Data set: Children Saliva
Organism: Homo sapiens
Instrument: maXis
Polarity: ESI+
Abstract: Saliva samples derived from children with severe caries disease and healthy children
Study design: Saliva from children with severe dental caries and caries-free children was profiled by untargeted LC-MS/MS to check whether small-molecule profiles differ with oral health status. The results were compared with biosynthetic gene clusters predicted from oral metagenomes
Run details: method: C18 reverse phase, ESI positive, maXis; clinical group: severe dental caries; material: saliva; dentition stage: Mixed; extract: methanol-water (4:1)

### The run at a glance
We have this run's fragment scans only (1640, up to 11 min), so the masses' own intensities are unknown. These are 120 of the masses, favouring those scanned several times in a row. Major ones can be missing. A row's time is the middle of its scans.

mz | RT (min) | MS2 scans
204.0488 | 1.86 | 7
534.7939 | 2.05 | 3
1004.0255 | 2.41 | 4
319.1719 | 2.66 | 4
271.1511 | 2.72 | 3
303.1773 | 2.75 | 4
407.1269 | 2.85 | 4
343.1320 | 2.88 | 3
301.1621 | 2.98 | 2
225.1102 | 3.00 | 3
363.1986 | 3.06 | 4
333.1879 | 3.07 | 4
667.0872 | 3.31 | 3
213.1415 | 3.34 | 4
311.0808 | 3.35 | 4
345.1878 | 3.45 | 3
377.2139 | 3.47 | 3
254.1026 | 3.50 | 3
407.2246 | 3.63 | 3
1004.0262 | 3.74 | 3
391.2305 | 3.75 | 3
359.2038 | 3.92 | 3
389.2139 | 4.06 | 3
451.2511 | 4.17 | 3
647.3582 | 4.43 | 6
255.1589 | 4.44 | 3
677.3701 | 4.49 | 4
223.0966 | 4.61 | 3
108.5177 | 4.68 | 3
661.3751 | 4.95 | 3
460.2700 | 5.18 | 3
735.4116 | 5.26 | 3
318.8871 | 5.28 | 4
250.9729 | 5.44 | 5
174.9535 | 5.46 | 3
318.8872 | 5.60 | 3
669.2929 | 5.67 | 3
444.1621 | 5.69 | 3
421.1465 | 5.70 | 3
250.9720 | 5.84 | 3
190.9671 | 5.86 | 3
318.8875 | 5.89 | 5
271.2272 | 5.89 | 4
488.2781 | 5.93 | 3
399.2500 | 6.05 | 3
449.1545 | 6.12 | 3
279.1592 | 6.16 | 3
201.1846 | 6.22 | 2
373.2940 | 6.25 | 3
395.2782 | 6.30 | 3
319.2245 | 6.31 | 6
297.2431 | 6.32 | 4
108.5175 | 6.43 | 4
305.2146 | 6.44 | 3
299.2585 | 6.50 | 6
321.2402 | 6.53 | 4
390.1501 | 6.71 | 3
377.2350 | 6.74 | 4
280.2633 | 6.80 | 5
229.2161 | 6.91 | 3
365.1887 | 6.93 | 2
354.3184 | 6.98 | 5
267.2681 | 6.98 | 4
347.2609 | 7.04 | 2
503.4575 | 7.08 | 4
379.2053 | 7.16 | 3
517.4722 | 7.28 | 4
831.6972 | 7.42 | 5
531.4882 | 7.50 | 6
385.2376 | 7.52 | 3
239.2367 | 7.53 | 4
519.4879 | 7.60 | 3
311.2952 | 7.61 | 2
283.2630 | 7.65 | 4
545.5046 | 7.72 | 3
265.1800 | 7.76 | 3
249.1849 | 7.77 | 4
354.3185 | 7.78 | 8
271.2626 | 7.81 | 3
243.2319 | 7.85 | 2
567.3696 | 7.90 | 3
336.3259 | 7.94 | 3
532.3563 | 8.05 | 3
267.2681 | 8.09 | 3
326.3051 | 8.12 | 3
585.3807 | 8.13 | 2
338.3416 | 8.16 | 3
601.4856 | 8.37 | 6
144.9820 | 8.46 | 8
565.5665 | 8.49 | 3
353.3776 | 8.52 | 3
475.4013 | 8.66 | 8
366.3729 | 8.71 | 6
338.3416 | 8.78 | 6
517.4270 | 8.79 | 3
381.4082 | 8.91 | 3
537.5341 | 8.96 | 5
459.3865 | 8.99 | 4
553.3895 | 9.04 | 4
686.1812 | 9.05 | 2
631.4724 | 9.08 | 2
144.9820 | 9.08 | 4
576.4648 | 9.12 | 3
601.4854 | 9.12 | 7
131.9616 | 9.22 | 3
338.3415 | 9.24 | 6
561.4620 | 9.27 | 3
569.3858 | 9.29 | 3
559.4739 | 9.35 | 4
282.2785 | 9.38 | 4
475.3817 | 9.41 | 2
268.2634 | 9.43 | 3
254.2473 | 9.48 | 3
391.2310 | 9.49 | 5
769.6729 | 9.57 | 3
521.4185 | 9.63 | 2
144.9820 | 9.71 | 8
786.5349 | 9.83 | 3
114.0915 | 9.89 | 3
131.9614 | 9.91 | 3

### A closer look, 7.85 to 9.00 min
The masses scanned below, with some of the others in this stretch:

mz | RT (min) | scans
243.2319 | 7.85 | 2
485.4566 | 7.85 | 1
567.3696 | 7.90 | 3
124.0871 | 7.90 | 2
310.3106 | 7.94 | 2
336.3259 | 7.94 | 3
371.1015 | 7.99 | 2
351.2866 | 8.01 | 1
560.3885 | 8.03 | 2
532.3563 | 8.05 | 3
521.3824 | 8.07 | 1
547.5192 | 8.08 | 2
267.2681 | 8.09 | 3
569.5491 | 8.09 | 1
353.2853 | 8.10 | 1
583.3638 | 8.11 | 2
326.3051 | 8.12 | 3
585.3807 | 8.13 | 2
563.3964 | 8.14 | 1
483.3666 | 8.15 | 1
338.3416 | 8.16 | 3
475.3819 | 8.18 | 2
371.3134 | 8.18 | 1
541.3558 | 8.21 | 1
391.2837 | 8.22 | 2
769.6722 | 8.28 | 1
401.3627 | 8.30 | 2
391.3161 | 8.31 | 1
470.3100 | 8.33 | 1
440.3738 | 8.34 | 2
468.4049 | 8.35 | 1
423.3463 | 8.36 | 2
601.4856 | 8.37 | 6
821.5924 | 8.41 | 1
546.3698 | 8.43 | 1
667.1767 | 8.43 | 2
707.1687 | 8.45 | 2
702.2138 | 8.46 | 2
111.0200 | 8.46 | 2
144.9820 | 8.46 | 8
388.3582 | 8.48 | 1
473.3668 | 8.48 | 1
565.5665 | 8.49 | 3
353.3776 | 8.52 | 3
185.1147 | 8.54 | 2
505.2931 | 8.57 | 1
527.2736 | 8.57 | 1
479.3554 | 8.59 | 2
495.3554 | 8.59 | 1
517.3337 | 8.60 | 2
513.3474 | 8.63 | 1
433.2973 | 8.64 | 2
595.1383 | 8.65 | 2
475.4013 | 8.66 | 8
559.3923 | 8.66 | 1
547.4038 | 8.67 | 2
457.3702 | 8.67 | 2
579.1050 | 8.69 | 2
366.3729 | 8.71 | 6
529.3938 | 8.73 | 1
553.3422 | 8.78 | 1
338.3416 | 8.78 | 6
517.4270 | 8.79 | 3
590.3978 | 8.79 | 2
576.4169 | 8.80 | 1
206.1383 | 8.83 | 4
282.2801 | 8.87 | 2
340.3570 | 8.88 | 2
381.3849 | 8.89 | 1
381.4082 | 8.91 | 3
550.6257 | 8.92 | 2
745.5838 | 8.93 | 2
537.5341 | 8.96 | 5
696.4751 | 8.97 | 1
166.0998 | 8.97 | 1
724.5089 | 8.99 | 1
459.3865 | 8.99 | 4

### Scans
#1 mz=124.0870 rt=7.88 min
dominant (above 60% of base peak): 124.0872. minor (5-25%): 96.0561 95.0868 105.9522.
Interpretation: Ion C6H10N3+, likely [M+H]+ of C6H9N3; structure open.

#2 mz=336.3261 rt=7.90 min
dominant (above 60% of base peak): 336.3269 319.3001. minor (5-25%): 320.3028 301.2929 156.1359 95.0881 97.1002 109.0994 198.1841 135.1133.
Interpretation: Best ion formula, uncertain: C22H42NO+. Estimated probability 0.81.
Fragment ions:
  336.3269: precursor
  319.3001: C22H39O+ loss of NH3
  198.1841: C12H24NO+ loss of C10H18
  97.1002: C7H13+

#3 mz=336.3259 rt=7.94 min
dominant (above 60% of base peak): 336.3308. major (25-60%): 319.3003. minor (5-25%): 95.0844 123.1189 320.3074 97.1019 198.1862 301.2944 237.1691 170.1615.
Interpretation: Losses from the precursor: NH3 to 319.3003. By mass alone: 97.1019 C7H13+. Formula: undetermined. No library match.

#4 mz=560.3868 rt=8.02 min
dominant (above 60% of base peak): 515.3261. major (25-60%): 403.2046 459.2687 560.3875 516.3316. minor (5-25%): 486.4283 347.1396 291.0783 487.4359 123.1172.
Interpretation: Losses from the precursor: C2H7N to 515.3261. By mass alone: 123.1172 C9H15+. Formula: undetermined. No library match.

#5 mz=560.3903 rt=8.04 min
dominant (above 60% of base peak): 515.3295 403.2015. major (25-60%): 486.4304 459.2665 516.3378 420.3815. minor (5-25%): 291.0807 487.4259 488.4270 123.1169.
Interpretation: Losses from the precursor: C2H7N to 515.3295. By mass alone: 123.1169 C9H15+. Formula: undetermined. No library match.

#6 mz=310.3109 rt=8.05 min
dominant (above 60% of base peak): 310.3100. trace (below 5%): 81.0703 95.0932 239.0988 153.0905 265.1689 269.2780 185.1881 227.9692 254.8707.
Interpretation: Best ion formula, uncertain: C20H40NO+.

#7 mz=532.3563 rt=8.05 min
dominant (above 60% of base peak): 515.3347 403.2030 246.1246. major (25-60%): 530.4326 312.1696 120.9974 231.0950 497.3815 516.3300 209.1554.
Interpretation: Best ion formula, uncertain: C31H51NO4P+. Another ion of the same compound would help confirm this.

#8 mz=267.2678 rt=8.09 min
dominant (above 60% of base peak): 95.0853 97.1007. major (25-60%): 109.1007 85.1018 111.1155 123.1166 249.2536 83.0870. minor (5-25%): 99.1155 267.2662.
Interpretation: The ion is C18H35O+. Estimated probability 1.00.
Fragment ions:
  267.2662: precursor
  123.1166: C9H15+ loss of C9H20O
  109.1007: C8H13+ loss of C10H22O
  97.1007: C7H13+ loss of C11H22O
  95.0853: C7H11+ loss of C11H24O
  85.1018: C6H13+ loss of C12H22O

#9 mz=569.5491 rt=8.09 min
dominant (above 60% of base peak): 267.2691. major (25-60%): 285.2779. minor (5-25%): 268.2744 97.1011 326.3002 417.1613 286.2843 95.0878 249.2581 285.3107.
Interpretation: The ion is C36H73O4+. Estimated probability 1.00.
Fragment ions:
  285.2779: C18H37O2+
  267.2691: C18H35O+
  249.2581: C18H33+
  97.1011: C7H13+

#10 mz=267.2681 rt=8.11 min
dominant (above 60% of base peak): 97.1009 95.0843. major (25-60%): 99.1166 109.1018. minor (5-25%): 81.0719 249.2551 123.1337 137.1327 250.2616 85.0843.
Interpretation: Ion C18H35O+, likely [M+H]+ of C18H34O; structure open.

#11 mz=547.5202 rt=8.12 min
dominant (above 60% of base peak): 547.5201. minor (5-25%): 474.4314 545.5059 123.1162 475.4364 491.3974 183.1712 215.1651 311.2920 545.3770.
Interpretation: Best ion formula, uncertain: C35H67N2O2+. This scan alone may not settle the call.

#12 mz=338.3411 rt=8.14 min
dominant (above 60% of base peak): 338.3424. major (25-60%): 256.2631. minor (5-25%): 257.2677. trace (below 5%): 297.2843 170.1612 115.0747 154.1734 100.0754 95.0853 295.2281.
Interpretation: Best ion formula, uncertain: C22H44NO+. Estimated probability 0.54.
Fragment ions:
  338.3424: precursor
  256.2631: C16H34NO+ loss of C6H10
  100.0754: C5H10NO+
  95.0853: C7H11+
Possible structures for C22H43NO [M+H]+ (probability):
  N-cyclohexylhexadecanamide, CCCCCCCCCCCCCCCC(=O)NC1CCCCC1: 0.13
  none of these: 0.87

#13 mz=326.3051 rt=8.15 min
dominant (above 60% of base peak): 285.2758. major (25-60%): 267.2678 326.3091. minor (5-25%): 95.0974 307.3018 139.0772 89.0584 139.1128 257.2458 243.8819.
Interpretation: The ion is C20H40NO2+.

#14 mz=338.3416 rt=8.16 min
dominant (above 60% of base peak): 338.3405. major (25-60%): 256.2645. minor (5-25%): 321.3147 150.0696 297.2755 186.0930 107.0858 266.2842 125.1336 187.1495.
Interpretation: Best ion formula, uncertain: C22H44NO+.

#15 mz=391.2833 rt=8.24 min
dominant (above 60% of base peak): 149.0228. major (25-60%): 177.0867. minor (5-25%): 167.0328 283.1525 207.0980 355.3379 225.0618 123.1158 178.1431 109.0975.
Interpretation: Ion C24H39O4+, likely [M+H]+ of C24H38O4; structure open. Estimated probability 0.90. Likely class: Benzene and substituted derivatives.
Fragment ions:
  167.0328: C8H7O4+
  149.0228: C8H5O3+
  123.1158: C9H15+

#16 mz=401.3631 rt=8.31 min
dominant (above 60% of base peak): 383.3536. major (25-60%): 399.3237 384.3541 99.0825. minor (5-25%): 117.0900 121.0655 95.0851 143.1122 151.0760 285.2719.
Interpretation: Ion C24H49O4+, likely [M+H]+ of C24H48O4; structure open.

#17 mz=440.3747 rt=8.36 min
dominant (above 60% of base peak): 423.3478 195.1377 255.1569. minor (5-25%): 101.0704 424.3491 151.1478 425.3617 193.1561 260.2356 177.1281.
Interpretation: Best ion formula, uncertain: C26H50NO4+. This scan alone may not settle the call. Estimated probability 0.73.
Fragment ions:
  423.3478: C26H47O4+ loss of NH3
  195.1377: C12H19O2+
  177.1281: C12H17O+
  151.1478: C11H19+

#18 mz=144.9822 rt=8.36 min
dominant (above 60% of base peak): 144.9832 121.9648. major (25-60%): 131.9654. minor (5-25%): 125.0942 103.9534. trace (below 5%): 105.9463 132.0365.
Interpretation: Likely inorganic or metal-containing ion. Estimated probability 0.80.

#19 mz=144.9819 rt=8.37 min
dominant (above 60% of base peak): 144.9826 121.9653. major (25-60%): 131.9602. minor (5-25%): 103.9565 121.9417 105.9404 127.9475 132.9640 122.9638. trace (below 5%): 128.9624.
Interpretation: Likely inorganic or metal-containing ion. Estimated probability 0.80.

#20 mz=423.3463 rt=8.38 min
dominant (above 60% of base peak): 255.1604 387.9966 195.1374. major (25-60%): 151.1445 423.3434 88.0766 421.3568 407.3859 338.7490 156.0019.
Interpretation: Elutes with scan 16, and together they fit one molecule, C24H48O4, as [M+H]+ there and [M+Na]+ here. From this scan alone: Best ion formula, uncertain: C26H47O4+. This scan alone may not settle the call. Some main peaks are unassigned, so the spectrum may be mixed.

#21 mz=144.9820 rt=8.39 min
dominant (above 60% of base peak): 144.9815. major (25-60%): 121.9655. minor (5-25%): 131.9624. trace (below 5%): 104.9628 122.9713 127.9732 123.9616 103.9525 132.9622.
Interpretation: Likely inorganic or metal-containing ion. Estimated probability 0.80.

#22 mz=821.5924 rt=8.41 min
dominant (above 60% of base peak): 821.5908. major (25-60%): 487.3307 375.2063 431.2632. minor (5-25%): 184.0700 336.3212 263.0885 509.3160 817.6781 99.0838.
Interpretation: Formula: undetermined. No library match.

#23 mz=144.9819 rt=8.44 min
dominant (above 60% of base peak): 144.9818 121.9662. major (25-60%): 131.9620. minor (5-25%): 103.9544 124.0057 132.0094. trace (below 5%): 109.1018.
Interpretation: Likely inorganic or metal-containing ion. Estimated probability 0.80.

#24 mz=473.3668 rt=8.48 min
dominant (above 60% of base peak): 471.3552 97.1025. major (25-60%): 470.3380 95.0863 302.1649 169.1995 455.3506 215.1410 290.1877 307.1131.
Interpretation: By mass alone: 95.0863 C7H11+. Formula: undetermined. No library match.

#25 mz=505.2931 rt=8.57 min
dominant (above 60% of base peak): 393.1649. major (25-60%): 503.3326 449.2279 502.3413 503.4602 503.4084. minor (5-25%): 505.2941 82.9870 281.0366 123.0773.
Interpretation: Losses from the precursor: C4H8 to 449.2279. Formula: undetermined. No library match.

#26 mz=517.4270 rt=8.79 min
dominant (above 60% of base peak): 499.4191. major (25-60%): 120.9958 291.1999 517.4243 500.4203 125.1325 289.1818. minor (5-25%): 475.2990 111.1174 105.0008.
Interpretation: Best ion formula, uncertain: C33H57O4+. This scan alone may not settle the call.

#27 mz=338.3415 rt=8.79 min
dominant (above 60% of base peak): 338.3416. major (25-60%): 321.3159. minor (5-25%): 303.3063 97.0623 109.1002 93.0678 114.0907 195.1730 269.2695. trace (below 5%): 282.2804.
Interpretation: Probably FA 22:1 amide, C22H43NO, as [M+H]+. Estimated probability 0.90.
Fragment ions:
  338.3416: precursor
  321.3159: C22H41O+ loss of NH3
  303.3063: C22H39+ loss of H2O + NH3
  282.2804: C18H36NO+ loss of C4H8
  195.1730: C13H23O+ loss of C9H21N
  114.0907: C6H12NO+
  109.1002: C8H13+

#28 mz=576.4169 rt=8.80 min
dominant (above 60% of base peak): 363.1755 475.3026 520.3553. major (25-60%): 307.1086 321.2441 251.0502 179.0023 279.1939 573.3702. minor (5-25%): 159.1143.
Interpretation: Losses from the precursor: C4H8 to 520.3553. Formula: undetermined. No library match.

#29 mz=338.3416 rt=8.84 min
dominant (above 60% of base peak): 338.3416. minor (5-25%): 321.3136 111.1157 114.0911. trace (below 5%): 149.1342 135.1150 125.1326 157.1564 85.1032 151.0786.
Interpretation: The ion is C22H44NO+.

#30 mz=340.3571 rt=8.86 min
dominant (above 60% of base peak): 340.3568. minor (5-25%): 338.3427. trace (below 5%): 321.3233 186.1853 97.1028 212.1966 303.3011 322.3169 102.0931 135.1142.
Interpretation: Best ion formula, uncertain: C22H46NO+.

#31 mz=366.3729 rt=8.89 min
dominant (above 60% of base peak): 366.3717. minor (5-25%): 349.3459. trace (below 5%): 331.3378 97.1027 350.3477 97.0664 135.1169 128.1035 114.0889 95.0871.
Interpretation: Best ion formula, uncertain: C24H48NO+. This scan alone may not settle the call. Estimated probability 0.89.
Fragment ions:
  366.3717: precursor
  349.3459: C24H45O+ loss of NH3
  331.3378: C24H43+ loss of H2O + NH3
  135.1169: C10H15+

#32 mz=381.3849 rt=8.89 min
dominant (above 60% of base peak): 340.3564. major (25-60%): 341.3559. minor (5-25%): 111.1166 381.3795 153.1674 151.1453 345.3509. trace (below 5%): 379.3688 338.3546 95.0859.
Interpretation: Best ion formula, uncertain: C24H49N2O+. Estimated probability 0.57.
Fragment ions:
  381.3795: precursor
  340.3564: C22H46NO+ loss of C2H3N
  111.1166: C8H15+
  95.0859: C7H11+

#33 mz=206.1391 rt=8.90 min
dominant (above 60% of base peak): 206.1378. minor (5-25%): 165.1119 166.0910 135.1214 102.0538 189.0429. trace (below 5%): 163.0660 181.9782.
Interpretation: Best ion formula, uncertain: C9H20NO4+.

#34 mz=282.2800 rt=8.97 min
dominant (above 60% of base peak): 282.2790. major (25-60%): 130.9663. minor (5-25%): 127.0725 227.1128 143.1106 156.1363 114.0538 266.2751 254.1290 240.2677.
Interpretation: Best ion formula, uncertain: C18H36NO+.

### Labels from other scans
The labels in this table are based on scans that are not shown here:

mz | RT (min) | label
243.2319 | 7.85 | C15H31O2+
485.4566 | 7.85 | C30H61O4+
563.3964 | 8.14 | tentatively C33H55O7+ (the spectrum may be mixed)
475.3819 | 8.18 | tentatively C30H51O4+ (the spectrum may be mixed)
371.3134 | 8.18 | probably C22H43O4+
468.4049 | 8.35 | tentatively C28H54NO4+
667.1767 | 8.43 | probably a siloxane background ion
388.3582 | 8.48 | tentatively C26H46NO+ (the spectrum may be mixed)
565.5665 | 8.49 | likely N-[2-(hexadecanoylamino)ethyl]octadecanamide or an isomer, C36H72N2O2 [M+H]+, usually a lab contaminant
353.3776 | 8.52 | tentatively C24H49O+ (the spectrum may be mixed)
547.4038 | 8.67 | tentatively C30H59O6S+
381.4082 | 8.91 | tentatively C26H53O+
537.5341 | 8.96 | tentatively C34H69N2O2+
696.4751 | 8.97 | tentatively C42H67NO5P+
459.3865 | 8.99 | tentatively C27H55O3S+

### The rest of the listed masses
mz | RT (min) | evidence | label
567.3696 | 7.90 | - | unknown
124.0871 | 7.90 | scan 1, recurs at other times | probably C6H9N3 [M+H]+ (perhaps background, or a peak's tail)
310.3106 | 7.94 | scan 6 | tentatively C20H40NO+
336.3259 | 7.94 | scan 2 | tentatively C22H42NO+
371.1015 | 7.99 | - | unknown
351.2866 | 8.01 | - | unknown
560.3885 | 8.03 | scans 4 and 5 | unknown
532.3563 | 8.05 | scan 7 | tentatively C31H51NO4P+
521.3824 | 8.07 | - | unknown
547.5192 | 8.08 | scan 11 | tentatively C35H67N2O2+
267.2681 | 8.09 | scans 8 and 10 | probably C18H34O [M+H]+
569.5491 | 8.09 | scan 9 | C36H73O4+
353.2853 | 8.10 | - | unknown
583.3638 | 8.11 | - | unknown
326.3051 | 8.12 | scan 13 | probably C20H40NO2+
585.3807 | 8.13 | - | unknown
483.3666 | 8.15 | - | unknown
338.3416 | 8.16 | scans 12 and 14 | tentatively C22H44NO+
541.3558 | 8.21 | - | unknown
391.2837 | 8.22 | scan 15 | probably C24H38O4 [M+H]+
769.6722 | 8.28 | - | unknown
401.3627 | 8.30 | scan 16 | probably C24H48O4 [M+H]+
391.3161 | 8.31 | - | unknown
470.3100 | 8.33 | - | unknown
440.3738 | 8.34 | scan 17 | tentatively C26H50NO4+
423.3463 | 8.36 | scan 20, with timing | tentatively C26H47O4+ (the spectrum may be mixed), though it may just be [M+Na]+ of the molecule that gives 401.3627 (C24H48O4)
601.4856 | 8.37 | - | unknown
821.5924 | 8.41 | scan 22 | unknown
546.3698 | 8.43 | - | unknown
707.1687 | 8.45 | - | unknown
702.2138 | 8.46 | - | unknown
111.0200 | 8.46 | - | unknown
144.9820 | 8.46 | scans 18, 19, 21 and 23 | probably an inorganic or metal-containing ion
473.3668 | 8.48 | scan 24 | unknown
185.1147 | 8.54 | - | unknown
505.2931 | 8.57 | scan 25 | unknown
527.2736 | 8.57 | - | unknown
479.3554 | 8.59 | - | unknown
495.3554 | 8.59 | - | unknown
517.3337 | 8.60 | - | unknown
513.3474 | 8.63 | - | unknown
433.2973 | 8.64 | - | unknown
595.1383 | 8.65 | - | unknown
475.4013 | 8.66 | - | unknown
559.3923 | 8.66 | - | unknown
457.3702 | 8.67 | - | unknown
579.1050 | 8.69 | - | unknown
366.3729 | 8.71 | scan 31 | tentatively C24H48NO+
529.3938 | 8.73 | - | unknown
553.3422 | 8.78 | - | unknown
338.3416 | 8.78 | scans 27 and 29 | likely FA 22:1 amide, C22H43NO [M+H]+, usually a lab contaminant
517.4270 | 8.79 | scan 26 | tentatively C33H57O4+
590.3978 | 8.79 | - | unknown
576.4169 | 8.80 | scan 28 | unknown
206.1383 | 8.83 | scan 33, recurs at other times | tentatively C9H20NO4+ (perhaps background, or a peak's tail)
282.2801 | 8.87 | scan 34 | tentatively C18H36NO+
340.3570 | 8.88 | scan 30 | tentatively C22H46NO+
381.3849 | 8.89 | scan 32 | tentatively C24H49N2O+
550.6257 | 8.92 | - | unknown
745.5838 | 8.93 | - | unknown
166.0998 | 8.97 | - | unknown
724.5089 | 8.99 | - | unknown